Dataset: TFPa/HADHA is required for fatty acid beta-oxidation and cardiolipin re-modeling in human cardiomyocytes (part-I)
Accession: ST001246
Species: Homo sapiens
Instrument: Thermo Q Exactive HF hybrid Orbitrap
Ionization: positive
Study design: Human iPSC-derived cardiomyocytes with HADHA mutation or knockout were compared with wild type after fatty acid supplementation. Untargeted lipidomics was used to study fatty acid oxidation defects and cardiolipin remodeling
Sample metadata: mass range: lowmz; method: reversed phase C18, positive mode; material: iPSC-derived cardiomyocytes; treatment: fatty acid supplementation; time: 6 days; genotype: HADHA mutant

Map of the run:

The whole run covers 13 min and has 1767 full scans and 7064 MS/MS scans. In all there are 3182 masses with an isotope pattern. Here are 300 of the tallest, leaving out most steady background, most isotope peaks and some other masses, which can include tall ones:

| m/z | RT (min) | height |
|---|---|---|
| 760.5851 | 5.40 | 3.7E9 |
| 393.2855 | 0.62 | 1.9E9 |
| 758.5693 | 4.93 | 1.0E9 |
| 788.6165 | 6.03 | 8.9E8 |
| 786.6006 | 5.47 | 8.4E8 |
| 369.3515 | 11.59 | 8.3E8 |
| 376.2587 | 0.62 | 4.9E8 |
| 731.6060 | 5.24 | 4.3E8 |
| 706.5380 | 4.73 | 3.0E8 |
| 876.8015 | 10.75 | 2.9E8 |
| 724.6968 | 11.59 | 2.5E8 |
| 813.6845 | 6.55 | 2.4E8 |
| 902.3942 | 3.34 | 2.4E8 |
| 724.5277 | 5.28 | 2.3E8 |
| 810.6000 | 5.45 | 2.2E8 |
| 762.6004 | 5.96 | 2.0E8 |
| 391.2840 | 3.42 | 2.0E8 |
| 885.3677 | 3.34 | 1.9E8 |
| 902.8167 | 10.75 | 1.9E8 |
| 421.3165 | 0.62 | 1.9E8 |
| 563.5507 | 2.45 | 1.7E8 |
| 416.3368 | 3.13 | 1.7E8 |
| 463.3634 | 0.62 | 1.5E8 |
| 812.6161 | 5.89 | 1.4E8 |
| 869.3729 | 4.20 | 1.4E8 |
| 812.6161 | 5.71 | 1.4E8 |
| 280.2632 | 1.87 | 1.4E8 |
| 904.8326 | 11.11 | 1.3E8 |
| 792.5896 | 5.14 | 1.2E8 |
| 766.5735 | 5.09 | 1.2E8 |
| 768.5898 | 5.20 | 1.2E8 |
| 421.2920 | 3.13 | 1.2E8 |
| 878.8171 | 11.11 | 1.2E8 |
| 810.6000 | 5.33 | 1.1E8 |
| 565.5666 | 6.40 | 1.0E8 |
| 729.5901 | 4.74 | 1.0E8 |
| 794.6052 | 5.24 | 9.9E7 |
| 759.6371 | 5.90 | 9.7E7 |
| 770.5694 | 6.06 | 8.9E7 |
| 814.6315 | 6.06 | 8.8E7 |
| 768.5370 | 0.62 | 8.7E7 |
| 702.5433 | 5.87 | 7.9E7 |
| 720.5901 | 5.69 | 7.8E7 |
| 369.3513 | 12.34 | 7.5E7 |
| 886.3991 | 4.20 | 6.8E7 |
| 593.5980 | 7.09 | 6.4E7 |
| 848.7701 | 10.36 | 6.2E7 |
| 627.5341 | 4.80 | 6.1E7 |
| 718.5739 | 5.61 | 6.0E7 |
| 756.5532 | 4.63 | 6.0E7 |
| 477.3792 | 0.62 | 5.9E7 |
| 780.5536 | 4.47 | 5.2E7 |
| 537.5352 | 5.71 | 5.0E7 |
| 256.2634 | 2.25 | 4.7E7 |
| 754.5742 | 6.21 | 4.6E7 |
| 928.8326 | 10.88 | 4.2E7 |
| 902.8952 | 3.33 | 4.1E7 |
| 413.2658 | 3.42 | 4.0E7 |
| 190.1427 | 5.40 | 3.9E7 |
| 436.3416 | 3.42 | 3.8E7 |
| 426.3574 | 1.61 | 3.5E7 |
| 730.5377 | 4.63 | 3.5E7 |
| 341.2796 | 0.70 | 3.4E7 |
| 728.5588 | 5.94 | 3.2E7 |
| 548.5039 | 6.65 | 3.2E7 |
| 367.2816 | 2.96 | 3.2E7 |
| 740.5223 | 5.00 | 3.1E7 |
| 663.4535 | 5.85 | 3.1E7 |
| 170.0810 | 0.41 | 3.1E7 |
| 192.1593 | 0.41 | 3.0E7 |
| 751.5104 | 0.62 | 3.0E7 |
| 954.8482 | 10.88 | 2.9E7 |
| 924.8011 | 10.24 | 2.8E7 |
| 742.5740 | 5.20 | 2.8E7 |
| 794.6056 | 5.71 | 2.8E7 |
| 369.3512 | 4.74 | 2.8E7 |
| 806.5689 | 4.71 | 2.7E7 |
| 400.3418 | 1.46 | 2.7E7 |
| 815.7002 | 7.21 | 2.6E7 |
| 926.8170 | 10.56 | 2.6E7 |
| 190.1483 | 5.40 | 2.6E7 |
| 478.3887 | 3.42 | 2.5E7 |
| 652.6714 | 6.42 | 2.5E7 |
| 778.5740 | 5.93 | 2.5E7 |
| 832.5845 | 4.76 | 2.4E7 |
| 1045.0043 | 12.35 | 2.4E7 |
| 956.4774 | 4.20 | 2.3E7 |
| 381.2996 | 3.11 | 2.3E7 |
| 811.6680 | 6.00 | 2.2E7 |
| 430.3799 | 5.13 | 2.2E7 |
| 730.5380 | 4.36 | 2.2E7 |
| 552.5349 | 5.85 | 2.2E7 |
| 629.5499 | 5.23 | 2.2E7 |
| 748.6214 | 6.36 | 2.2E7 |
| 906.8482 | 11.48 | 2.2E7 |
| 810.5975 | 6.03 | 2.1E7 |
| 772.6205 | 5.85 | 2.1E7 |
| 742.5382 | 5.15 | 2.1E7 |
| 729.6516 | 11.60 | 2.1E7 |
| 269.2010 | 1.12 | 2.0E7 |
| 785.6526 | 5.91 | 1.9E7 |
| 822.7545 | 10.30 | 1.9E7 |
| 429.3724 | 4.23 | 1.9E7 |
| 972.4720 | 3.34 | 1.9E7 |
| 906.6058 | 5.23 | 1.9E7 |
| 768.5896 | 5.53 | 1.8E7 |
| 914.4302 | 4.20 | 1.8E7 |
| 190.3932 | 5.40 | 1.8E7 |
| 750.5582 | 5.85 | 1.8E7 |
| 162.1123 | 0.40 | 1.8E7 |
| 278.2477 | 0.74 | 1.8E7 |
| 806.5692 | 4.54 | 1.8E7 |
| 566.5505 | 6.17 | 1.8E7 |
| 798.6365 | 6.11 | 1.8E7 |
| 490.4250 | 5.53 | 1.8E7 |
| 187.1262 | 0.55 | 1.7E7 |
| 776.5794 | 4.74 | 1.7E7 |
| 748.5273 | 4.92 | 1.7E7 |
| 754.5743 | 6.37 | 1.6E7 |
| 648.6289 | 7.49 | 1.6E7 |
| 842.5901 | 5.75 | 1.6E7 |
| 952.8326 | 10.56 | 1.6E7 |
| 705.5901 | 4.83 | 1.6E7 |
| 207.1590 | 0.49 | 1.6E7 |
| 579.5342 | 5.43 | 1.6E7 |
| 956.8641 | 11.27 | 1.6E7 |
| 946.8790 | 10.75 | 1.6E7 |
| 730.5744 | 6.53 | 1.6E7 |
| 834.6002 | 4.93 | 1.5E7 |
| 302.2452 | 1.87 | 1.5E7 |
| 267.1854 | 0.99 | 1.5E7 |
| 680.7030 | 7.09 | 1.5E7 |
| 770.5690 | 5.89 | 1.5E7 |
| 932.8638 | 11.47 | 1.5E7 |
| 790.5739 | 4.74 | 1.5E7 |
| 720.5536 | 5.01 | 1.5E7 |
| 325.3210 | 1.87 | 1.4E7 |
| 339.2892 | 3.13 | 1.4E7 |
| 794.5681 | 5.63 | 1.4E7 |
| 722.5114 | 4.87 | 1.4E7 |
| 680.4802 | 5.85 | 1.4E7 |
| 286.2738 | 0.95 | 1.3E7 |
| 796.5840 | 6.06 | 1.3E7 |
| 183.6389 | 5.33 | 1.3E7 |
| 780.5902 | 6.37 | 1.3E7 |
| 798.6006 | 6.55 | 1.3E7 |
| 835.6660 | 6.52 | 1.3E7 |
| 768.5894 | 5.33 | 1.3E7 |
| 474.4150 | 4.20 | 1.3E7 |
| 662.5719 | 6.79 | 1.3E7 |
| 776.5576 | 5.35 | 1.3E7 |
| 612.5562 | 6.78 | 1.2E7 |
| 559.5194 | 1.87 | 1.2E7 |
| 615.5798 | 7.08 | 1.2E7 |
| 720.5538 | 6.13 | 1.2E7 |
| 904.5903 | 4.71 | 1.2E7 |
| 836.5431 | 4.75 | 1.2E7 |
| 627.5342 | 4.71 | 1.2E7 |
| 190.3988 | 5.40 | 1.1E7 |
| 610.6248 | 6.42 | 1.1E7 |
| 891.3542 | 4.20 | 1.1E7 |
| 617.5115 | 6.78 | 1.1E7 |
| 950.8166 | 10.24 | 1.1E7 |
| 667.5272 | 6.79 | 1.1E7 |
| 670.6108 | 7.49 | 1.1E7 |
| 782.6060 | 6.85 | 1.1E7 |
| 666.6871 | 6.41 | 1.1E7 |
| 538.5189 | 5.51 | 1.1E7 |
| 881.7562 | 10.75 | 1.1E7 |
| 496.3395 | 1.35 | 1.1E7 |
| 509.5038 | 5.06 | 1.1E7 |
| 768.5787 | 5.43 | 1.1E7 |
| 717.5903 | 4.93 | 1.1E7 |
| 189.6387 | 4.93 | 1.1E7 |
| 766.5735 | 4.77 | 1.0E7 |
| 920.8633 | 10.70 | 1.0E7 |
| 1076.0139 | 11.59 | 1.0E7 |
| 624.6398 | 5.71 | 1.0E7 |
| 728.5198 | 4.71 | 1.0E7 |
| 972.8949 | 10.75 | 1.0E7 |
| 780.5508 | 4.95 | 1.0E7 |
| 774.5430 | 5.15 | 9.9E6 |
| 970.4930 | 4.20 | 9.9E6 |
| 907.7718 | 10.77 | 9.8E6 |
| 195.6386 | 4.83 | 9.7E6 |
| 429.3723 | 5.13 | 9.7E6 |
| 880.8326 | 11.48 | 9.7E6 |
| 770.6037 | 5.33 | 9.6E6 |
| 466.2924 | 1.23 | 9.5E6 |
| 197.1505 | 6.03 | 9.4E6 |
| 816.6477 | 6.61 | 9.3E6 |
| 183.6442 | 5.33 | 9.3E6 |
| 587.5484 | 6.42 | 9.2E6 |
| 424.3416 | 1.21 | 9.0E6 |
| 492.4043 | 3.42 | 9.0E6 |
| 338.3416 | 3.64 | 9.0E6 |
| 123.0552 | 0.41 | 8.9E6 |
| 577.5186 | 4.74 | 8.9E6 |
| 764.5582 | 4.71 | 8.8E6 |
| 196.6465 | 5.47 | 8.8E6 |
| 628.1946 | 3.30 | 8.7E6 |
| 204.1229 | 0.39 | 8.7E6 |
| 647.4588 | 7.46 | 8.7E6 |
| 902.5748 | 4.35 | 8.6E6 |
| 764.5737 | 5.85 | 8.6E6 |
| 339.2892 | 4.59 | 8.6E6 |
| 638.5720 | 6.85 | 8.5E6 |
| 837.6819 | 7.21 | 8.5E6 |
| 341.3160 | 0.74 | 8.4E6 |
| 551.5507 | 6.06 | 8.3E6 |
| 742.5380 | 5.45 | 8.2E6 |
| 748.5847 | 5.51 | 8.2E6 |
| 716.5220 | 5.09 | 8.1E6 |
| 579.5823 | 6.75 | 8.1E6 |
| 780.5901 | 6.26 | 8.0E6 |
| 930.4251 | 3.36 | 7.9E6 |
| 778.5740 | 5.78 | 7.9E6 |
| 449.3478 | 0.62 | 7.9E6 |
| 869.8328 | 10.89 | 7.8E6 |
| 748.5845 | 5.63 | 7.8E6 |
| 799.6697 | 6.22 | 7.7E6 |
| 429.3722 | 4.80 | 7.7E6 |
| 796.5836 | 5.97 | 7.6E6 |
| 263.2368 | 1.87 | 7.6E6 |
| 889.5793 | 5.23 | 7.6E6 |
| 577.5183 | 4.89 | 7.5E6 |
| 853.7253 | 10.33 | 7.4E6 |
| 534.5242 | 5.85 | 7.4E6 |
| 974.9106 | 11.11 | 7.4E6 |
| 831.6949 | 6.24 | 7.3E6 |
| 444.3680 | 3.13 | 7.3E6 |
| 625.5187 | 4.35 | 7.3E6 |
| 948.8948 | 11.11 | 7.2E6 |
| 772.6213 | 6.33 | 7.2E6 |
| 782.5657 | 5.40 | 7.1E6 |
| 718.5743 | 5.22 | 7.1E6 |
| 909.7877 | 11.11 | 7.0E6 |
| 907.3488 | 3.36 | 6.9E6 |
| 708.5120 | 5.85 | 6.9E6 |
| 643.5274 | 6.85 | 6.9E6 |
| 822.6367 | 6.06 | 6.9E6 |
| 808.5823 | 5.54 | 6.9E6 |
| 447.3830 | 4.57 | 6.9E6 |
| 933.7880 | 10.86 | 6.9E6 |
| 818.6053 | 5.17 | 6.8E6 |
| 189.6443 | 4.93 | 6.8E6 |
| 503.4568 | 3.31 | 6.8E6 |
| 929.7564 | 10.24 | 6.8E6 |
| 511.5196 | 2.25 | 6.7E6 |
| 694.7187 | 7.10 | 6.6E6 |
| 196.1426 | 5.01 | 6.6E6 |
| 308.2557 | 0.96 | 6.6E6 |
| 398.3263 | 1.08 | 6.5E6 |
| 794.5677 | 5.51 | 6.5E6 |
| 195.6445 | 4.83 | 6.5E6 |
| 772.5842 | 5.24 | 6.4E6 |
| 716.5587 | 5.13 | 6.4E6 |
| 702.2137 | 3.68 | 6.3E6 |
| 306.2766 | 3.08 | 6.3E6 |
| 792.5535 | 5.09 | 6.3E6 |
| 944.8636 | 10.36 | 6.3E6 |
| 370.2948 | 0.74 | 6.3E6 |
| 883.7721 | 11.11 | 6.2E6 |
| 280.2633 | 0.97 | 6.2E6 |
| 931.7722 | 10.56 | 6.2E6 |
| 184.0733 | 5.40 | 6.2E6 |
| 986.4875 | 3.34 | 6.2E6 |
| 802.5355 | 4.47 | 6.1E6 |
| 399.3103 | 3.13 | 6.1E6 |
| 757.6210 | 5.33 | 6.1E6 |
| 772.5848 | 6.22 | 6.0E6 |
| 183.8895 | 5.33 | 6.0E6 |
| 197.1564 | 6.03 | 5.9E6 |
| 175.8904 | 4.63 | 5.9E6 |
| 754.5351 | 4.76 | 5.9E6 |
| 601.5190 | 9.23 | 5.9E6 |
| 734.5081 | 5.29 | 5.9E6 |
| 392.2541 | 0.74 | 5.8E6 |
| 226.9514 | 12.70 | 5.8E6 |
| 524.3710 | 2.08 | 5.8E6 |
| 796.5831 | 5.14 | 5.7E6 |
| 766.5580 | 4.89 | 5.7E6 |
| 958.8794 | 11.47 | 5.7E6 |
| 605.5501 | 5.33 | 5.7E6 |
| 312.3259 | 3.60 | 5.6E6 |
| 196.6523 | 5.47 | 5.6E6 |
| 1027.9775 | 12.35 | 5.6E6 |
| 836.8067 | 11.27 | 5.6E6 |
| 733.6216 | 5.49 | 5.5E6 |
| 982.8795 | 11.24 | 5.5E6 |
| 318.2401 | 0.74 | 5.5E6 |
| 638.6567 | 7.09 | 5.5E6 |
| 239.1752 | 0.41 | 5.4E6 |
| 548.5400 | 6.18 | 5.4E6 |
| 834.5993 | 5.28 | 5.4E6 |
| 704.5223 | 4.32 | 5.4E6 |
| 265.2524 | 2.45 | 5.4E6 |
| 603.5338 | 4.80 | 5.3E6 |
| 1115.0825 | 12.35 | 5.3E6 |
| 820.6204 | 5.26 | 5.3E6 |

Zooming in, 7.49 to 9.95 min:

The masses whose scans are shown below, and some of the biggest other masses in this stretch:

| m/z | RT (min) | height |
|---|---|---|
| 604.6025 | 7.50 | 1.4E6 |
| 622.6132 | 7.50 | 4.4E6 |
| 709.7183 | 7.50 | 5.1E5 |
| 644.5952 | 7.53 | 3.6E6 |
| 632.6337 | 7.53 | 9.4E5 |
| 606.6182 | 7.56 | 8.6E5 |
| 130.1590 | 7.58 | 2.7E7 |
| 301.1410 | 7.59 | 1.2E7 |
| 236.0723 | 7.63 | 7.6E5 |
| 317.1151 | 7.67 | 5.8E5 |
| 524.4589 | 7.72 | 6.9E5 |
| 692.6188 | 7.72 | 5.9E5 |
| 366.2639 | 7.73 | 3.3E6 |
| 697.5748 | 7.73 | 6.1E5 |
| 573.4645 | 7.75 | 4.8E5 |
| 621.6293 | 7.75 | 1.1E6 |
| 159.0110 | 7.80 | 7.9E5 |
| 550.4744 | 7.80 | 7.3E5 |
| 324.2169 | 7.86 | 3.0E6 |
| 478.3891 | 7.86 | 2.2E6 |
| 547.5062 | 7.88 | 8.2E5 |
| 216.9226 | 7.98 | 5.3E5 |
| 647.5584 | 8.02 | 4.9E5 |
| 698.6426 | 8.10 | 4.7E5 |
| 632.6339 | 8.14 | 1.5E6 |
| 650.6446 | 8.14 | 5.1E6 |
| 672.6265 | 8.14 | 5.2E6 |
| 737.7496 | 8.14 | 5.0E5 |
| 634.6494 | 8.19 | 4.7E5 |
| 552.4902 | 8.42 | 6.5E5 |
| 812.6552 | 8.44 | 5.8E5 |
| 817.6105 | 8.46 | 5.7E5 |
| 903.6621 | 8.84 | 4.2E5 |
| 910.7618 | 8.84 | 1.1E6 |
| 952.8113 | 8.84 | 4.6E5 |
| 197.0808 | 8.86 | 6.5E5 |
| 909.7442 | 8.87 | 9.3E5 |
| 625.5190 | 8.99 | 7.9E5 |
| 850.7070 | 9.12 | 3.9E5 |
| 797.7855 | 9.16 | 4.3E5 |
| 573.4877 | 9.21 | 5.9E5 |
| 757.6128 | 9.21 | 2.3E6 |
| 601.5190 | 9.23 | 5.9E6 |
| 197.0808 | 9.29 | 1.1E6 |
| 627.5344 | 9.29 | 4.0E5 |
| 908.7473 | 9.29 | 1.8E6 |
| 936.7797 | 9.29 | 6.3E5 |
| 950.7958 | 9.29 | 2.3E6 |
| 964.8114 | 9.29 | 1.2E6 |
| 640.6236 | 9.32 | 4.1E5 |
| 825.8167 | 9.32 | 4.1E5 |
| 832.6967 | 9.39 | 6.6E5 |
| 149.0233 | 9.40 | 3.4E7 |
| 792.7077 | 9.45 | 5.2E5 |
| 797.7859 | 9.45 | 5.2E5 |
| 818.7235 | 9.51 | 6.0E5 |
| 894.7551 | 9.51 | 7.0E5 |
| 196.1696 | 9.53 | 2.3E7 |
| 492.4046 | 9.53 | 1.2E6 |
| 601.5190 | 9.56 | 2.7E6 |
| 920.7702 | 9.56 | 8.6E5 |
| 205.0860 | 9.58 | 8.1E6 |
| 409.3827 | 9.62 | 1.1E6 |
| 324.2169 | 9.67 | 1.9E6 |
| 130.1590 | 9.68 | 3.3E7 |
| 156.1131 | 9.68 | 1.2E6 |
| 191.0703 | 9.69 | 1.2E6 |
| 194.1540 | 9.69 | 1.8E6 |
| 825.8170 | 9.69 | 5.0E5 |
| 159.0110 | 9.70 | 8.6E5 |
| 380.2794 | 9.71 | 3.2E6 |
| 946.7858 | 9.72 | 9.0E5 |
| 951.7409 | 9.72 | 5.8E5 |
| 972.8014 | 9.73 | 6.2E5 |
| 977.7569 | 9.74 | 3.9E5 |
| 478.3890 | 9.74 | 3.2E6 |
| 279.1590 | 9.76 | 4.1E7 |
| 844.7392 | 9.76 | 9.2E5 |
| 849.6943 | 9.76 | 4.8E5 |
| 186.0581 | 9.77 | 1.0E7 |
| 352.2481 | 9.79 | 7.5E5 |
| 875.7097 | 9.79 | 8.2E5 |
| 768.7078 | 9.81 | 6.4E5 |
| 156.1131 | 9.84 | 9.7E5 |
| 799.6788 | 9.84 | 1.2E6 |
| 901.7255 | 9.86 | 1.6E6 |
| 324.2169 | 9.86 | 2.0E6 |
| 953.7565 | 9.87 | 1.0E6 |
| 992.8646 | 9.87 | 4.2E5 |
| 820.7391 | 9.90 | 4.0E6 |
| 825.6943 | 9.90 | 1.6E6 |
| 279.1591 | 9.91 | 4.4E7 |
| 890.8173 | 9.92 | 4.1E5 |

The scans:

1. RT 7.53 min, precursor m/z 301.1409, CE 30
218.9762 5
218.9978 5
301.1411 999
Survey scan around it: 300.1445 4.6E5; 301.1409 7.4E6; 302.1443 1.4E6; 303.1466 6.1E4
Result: Ion formula probably C16H22NaO4+. This scan alone may not settle the call.

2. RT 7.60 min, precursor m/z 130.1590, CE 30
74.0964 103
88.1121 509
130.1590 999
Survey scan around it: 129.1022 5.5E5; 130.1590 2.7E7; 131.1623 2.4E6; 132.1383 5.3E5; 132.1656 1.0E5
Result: Composition C8H20N+; not identified further. Estimated probability 1.00. Class: Organonitrogen compounds.
Fragment ions:
- 74.0964 C4H12N+ (C4H8 lost)
- 88.1121 C5H14N+ (C3H6 lost)
- 130.1590 precursor

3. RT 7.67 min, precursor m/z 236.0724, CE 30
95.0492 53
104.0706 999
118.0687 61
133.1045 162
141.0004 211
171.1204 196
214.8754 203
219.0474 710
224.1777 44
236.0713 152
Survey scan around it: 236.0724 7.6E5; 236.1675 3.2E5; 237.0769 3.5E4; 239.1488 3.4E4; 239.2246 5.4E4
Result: Small ions: 104.0706 C4H10NO2+, 95.0492 C6H7O+.

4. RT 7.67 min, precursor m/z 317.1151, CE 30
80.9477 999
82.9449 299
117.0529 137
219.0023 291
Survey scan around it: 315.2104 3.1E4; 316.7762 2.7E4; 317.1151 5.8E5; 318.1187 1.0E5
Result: Composition C16H22KO4+; not identified further. This ion alone may not settle the call. Some main peaks are unassigned, so the spectrum may be mixed.

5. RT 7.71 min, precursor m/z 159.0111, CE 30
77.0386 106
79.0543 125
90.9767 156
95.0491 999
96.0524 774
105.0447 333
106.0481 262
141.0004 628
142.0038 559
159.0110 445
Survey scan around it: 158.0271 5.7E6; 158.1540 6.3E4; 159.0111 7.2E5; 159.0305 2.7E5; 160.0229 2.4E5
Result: Best structure, with high confidence: Benzenesulfonic acid, O=S(=O)(O)c1ccccc1 (C6H6O3S, [M+H]+).

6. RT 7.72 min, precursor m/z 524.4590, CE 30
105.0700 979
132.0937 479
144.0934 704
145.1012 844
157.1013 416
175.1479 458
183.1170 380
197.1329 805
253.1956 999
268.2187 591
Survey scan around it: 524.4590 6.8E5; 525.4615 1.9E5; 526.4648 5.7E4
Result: Tentative formulas, best first: C32H63NO2P+, score 0.51. Small ions: 157.1013 C12H13+, 145.1012 C11H13+, 105.0700 C8H9+.

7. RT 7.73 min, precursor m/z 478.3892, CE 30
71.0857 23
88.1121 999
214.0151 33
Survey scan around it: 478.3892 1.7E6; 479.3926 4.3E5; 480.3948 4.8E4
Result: Ion formula probably C29H52NO4+. Estimated probability 0.82. Class: Steroids and steroid derivatives.
Fragment ions:
- 88.1121 C5H14N+

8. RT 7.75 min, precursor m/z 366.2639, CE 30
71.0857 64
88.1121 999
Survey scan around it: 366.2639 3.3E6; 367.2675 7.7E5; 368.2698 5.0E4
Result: Ion formula probably C21H36NO4+. Estimated probability 0.74.
Fragment ions:
- 71.0857 C5H11+
- 88.1121 C5H14N+

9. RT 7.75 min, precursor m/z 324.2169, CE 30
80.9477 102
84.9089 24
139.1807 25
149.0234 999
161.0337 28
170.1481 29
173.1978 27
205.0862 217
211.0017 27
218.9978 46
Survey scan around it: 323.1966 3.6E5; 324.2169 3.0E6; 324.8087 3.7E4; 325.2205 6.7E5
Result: Likely formula C18H26O4 ([M+NH4]+, ion C18H30NO4+). This scan alone may not settle the call. Estimated probability 0.89.
Fragment ions:
- 149.0234 C8H5O3+

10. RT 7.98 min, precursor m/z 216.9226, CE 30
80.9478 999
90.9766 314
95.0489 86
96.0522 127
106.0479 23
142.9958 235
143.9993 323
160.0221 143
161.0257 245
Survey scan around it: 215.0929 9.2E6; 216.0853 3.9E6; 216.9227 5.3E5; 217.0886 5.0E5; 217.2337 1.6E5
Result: Probably not a sample metabolite as such: salt cluster ion, C2O2ClF3Na3+. Estimated probability 0.97. The spectrum may be mixed.

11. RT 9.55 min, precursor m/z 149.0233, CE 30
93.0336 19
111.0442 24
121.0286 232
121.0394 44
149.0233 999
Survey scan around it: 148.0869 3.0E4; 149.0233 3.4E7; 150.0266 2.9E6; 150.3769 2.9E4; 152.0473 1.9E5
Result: Composition C8H5O3+; not identified further. Estimated probability 1.00.
Fragment ions:
- 93.0336 C6H5O+ (C2O2 lost)
- 121.0286 C7H5O2+ (CO lost)
- 149.0233 precursor

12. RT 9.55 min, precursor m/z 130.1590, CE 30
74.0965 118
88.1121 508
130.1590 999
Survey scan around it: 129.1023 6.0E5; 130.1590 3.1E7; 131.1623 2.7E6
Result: Composition C8H20N+; not identified further. Estimated probability 1.00. Class: Organonitrogen compounds.
Fragment ions:
- 74.0965 C4H12N+ (C4H8 lost)
- 88.1121 C5H14N+ (C3H6 lost)
- 130.1590 precursor

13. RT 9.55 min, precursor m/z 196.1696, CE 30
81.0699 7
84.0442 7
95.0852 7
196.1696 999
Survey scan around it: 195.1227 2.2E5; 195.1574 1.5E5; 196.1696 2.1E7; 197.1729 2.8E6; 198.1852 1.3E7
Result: Composition C12H22NO+; not identified further. Estimated probability 1.00.
Fragment ions:
- 81.0699 C6H9+
- 84.0442 C4H6NO+
- 95.0852 C7H11+
- 196.1696 precursor

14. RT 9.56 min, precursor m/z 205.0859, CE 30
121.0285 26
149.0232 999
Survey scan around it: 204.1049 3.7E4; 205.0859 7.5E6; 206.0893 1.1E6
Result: Composition C12H13O3+; not identified further. Estimated probability 0.97.
Fragment ions:
- 149.0232 C8H5O3+ (C4H8 lost)

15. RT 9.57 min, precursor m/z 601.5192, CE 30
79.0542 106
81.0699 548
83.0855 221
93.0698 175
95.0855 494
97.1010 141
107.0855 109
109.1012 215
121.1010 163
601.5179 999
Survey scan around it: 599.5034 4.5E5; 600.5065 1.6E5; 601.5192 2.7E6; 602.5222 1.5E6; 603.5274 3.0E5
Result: Likely formula C39H70O5 ([M+H-H2O]+, ion C39H69O4+). Estimated probability 0.95. Class: Glycerolipids.
Fragment ions:
- 79.0542 C6H7+
- 81.0699 C6H9+
- 83.0855 C6H11+
- 93.0698 C7H9+
- 95.0855 C7H11+
- 97.1010 C7H13+
- 107.0855 C8H11+
- 109.1012 C8H13+
- 121.1010 C9H13+
- 601.5179 precursor

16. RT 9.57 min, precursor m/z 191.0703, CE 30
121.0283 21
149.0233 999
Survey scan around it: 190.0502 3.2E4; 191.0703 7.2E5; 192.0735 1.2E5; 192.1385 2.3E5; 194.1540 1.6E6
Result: Composition C11H11O3+; not identified further. Estimated probability 0.99.
Structure candidates for C11H12O4 [M+H-H2O]+, most likely first:
- 2-propoxycarbonylbenzoic acid, CCCOC(=O)c1ccccc1C(=O)O: 40%
- not listed: 60%
Fragment ions:
- 149.0233 C8H5O3+ (C3H6 lost)

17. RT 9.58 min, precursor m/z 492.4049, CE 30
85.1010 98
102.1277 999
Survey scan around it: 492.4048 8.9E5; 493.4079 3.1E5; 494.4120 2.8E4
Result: Ion formula probably C30H54NO4+. Estimated probability 0.72.
Fragment ions:
- 85.1010 C6H13+
- 102.1277 C6H16N+

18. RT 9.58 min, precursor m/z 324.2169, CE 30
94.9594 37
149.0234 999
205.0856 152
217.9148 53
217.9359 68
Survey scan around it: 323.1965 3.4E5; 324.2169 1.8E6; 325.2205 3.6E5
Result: Composition C18H30NO4+; not identified further. Estimated probability 0.99. Class: Benzene and substituted derivatives.
Structure candidates for C18H26O4 [M+NH4]+, most likely first:
- Dipentyl phthalate, CCCCCOC(=O)c1ccccc1C(=O)OCCCCC: 10%
- not listed: 90%
Fragment ions:
- 149.0234 C8H5O3+

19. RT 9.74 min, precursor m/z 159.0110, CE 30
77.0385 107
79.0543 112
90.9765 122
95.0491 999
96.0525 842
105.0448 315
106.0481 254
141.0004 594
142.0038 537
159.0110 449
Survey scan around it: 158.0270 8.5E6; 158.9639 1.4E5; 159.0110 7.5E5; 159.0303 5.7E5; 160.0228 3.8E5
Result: Best structure, with high confidence: Benzenesulfonic acid, O=S(=O)(O)c1ccccc1 (C6H6O3S, [M+H]+).

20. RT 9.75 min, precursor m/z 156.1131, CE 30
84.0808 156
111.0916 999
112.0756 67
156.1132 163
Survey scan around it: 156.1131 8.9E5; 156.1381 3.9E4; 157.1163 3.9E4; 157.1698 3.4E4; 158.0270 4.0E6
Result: Likely formula C7H13N3O ([M+H]+, ion C7H14N3O+). Estimated probability 0.71. Class: Carboxylic acids and derivatives.
Fragment ions:
- 84.0808 C5H10N+ (C2H4N2O lost)
- 111.0916 C6H11N2+ (CH3NO lost)
- 112.0756 C6H10NO+ (CH4N2 lost)
- 156.1132 precursor

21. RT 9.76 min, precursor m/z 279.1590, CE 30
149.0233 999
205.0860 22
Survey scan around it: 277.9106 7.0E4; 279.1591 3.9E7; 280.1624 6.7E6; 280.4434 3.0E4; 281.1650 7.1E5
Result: Likely formula C16H22O4 ([M+H]+, ion C16H23O4+). Estimated probability 0.77. Class: Benzene and substituted derivatives.
Structure candidates for C16H22O4 [M+H]+, most likely first:
- Dibutyl phthalate, CCCCOC(=O)c1ccccc1C(=O)OCCCC: 44%
- Diisobutyl phthalate, CC(C)COC(=O)c1ccccc1C(=O)OCC(C)C: 11%
- Octyl hydrogen phthalate, CCCCCCCCOC(=O)c1ccccc1C(=O)O: 6%
- not listed: 39%
Fragment ions:
- 149.0233 C8H5O3+

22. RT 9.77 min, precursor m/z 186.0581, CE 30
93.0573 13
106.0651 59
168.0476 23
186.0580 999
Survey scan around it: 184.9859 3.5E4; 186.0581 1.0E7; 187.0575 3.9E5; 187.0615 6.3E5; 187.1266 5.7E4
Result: Ion formula probably C8H12NO2S+. The call may need more than this one scan. Estimated probability 0.81.
Fragment ions:
- 93.0573 C6H7N+•
- 106.0651 C7H8N+ (CH4O2S lost)
- 168.0476 C8H10NOS+ (H2O lost)
- 186.0580 precursor

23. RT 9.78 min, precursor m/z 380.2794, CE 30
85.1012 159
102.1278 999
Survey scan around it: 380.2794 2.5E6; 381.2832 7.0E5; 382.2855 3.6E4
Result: Ion formula probably C22H38NO4+. Estimated probability 0.82.
Fragment ions:
- 85.1012 C6H13+
- 102.1278 C6H16N+

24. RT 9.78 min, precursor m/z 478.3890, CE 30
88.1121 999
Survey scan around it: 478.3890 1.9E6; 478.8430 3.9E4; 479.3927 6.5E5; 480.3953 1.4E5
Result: Ion formula probably C29H52NO4+. Estimated probability 0.81.
Fragment ions:
- 88.1121 C5H14N+

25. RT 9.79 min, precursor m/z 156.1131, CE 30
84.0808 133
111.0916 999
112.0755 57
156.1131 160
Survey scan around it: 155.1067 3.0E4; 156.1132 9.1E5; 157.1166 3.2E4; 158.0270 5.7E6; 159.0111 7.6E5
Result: Likely formula C7H13N3O ([M+H]+, ion C7H14N3O+). Estimated probability 0.71. Class: Carboxylic acids and derivatives.
Fragment ions:
- 84.0808 C5H10N+ (C2H4N2O lost)
- 111.0916 C6H11N2+ (CH3NO lost)
- 112.0755 C6H10NO+ (CH4N2 lost)
- 156.1131 precursor

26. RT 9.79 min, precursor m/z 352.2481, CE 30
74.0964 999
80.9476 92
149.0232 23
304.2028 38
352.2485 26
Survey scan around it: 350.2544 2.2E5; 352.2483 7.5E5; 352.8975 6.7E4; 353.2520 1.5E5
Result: Ion formula probably C20H34NO4+. Estimated probability 0.88.
Fragment ions:
- 74.0964 C4H12N+
- 352.2485 precursor

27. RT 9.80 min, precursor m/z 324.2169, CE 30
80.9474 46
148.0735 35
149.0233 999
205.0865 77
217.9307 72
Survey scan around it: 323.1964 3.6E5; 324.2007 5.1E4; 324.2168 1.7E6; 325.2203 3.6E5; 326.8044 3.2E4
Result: Likely formula C18H26O4 ([M+NH4]+, ion C18H30NO4+). Estimated probability 0.98. Class: Benzene and substituted derivatives.
Structure candidates for C18H26O4 [M+NH4]+, most likely first:
- 1-O-butyl 2-O-hexyl benzene-1,2-dicarboxylate, CCCCCCOC(=O)c1ccccc1C(=O)OCCCC: 12%
- not listed: 88%
Fragment ions:
- 149.0233 C8H5O3+

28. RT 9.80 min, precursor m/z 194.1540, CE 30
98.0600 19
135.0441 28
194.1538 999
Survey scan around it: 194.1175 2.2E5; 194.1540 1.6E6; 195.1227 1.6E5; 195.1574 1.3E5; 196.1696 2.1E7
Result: Ion formula probably C12H20NO+.

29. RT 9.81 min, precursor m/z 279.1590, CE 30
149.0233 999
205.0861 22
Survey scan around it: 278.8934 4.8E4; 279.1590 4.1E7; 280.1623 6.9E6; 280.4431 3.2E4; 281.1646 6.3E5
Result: [M+H]+ of C16H22O4; a weak lead is Dibutyl phthalate, CCCCOC(=O)c1ccccc1C(=O)OCCCC or something close to it. Estimated probability 0.58. Class: Benzene and substituted derivatives.
Structure candidates for C16H22O4 [M+H]+, most likely first:
- Dibutyl phthalate, CCCCOC(=O)c1ccccc1C(=O)OCCCC: 44%
- Diisobutyl phthalate, CC(C)COC(=O)c1ccccc1C(=O)OCC(C)C: 6%
- Octyl hydrogen phthalate, CCCCCCCCOC(=O)c1ccccc1C(=O)O: 5%
- not listed: 45%
Fragment ions:
- 149.0233 C8H5O3+

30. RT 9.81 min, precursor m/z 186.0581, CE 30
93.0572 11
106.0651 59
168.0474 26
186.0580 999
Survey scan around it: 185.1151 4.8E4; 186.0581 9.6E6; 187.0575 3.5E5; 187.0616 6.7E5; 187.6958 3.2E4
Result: Ion formula probably C8H12NO2S+. The call may need more than this one scan. Estimated probability 0.81.
Fragment ions:
- 93.0572 C6H7N+•
- 106.0651 C7H8N+ (CH4O2S lost)
- 168.0474 C8H10NOS+ (H2O lost)
- 186.0580 precursor

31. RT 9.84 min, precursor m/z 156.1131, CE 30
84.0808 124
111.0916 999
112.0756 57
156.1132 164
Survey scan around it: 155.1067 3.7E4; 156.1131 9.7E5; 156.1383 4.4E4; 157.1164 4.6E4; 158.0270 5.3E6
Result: Likely formula C7H13N3O ([M+H]+, ion C7H14N3O+). Estimated probability 0.71. Class: Carboxylic acids and derivatives.
Fragment ions:
- 84.0808 C5H10N+ (C2H4N2O lost)
- 111.0916 C6H11N2+ (CH3NO lost)
- 112.0756 C6H10NO+ (CH4N2 lost)
- 156.1132 precursor

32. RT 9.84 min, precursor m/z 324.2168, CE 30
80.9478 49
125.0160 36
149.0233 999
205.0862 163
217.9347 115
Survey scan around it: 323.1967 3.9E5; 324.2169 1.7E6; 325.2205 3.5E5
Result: Likely formula C18H26O4 ([M+NH4]+, ion C18H30NO4+). Estimated probability 0.97. Class: Benzene and substituted derivatives.
Structure candidates for C18H26O4 [M+NH4]+, most likely first:
- 1-O-butyl 2-O-hexyl benzene-1,2-dicarboxylate, CCCCCCOC(=O)c1ccccc1C(=O)OCCCC: 12%
- not listed: 88%
Fragment ions:
- 149.0233 C8H5O3+

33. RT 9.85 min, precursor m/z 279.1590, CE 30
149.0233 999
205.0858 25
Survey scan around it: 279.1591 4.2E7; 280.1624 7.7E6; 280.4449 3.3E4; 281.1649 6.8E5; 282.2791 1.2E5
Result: [M+H]+ of C16H22O4; a weak lead is Dibutyl phthalate, CCCCOC(=O)c1ccccc1C(=O)OCCCC or something close to it. Estimated probability 0.57. Class: Benzene and substituted derivatives.
Structure candidates for C16H22O4 [M+H]+, most likely first:
- Dibutyl phthalate, CCCCOC(=O)c1ccccc1C(=O)OCCCC: 44%
- Diisobutyl phthalate, CC(C)COC(=O)c1ccccc1C(=O)OCC(C)C: 6%
- Octyl hydrogen phthalate, CCCCCCCCOC(=O)c1ccccc1C(=O)O: 5%
- not listed: 45%
Fragment ions:
- 149.0233 C8H5O3+

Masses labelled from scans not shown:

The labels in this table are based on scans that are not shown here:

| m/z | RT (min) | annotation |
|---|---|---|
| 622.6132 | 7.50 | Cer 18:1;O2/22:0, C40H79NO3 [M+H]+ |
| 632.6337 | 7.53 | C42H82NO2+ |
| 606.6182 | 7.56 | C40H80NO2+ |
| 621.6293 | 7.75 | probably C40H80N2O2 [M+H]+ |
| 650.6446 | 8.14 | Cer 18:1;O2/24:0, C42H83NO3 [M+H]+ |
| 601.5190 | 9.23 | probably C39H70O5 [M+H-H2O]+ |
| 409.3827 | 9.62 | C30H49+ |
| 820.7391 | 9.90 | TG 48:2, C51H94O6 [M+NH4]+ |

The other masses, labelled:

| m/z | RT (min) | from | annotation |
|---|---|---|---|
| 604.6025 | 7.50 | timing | probably [M+H-H2O]+ of the molecule that gives 622.6132 (Cer 18:1;O2/22:0) |
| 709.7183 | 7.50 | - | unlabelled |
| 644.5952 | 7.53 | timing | probably [M+Na]+ of the molecule that gives 622.6132 (Cer 18:1;O2/22:0) |
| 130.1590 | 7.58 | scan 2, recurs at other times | C8H20N+ (perhaps background, or a peak's tail) |
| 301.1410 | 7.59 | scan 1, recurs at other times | tentatively C16H22NaO4+ (perhaps background, or a peak's tail) |
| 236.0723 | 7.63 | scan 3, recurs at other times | unlabelled (perhaps background, or a peak's tail) |
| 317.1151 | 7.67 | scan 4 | probably C16H22KO4+ (the spectrum may be mixed) |
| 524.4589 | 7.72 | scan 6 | unlabelled |
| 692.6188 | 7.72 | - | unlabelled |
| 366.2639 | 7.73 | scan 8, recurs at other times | tentatively C21H36NO4+ (perhaps background, or a peak's tail) |
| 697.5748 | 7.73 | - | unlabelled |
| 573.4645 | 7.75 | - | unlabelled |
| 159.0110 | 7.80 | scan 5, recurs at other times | likely Benzenesulfonic acid, C6H6O3S [M+H]+, usually a lab contaminant (perhaps background, or a peak's tail) |
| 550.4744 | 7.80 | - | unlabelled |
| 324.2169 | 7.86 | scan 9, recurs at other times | probably C18H26O4 [M+NH4]+ (perhaps background, or a peak's tail) |
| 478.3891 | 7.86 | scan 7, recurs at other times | tentatively C29H52NO4+ (perhaps background, or a peak's tail) |
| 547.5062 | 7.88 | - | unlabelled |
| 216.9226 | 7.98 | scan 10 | probably a salt cluster ion |
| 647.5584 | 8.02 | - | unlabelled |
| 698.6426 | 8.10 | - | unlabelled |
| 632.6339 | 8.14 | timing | probably [M+H-H2O]+ of the molecule that gives 650.6446 (Cer 18:1;O2/24:0) |
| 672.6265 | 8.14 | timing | probably [M+Na]+ of the molecule that gives 650.6446 (Cer 18:1;O2/24:0) |
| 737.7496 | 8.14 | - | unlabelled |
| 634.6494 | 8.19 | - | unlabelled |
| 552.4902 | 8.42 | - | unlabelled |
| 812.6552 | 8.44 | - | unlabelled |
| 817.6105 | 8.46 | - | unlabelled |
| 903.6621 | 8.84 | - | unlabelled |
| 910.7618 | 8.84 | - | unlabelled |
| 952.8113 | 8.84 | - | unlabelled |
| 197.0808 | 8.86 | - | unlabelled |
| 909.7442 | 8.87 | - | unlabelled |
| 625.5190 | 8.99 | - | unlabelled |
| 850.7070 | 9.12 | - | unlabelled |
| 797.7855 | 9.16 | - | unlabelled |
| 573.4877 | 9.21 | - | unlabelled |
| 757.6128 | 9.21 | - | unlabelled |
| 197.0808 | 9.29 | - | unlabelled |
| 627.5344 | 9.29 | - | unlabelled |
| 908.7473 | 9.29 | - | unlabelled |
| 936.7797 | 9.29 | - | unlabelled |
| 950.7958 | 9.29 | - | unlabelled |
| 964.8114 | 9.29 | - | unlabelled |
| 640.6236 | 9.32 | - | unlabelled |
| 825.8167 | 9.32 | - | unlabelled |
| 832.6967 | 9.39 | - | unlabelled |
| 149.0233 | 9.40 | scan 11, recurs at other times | C8H5O3+ (perhaps background, or a peak's tail) |
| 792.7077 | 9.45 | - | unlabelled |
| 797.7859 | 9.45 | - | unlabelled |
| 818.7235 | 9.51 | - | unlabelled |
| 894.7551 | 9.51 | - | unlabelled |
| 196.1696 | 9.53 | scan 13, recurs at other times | C12H22NO+ (perhaps background, or a peak's tail) |
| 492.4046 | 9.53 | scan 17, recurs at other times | tentatively C30H54NO4+ (perhaps background, or a peak's tail) |
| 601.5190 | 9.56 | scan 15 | probably C39H70O5 [M+H-H2O]+ |
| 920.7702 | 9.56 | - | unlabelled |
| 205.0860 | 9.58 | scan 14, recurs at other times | C12H13O3+ (perhaps background, or a peak's tail) |
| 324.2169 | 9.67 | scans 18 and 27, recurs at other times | probably C18H26O4 [M+NH4]+ (perhaps background, or a peak's tail) |
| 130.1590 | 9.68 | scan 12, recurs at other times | C8H20N+ (perhaps background, or a peak's tail) |
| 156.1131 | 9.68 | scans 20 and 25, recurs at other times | probably C7H13N3O [M+H]+ (perhaps background, or a peak's tail) |
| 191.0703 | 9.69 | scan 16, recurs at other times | C11H11O3+ (perhaps background, or a peak's tail) |
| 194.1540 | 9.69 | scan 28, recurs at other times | tentatively C12H20NO+ (perhaps background, or a peak's tail) |
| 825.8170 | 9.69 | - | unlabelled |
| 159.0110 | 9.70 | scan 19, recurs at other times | likely Benzenesulfonic acid, C6H6O3S [M+H]+, usually a lab contaminant (perhaps background, or a peak's tail) |
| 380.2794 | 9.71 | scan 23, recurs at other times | tentatively C22H38NO4+ (perhaps background, or a peak's tail) |
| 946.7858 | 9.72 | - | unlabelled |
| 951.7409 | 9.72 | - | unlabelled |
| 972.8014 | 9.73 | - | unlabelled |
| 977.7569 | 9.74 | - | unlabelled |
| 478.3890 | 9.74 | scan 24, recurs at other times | tentatively C29H52NO4+ (perhaps background, or a peak's tail) |
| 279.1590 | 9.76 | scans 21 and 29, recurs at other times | tentatively Dibutyl phthalate or an isomer, C16H22O4 [M+H]+, usually a lab contaminant (perhaps background, or a peak's tail) |
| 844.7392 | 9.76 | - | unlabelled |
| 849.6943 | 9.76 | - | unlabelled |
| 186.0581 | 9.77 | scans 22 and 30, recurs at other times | tentatively C8H12NO2S+ (perhaps background, or a peak's tail) |
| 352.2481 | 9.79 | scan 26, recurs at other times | tentatively C20H34NO4+ (perhaps background, or a peak's tail) |
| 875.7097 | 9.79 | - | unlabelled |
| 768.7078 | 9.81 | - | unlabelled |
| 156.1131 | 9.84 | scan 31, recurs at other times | probably C7H13N3O [M+H]+ (perhaps background, or a peak's tail) |
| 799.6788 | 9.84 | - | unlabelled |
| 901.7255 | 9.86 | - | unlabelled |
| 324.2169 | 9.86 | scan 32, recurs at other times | probably C18H26O4 [M+NH4]+ (perhaps background, or a peak's tail) |
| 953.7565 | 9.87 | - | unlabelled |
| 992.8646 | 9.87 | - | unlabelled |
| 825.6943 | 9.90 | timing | probably [M+Na]+ of the molecule that gives 820.7391 (TG 48:2) |
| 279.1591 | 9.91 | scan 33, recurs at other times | tentatively Dibutyl phthalate or an isomer, C16H22O4 [M+H]+, usually a lab contaminant (perhaps background, or a peak's tail) |
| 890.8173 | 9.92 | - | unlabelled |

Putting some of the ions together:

- At 7.50 min, 3 masses probably come from one molecule, Cer 18:1;O2/22:0 (C40H79NO3): 622.6132 [M+H]+, 644.5952 [M+Na]+ and 604.6025 [M+H-H2O]+.
- At 8.14 min, 3 masses probably come from one molecule, Cer 18:1;O2/24:0 (C42H83NO3): 650.6446 [M+H]+, 672.6265 [M+Na]+ and 632.6339 [M+H-H2O]+.
- At 9.90 min, 2 masses probably come from one molecule, TG 48:2 (C51H94O6): 820.7391 [M+NH4]+ and 825.6943 [M+Na]+.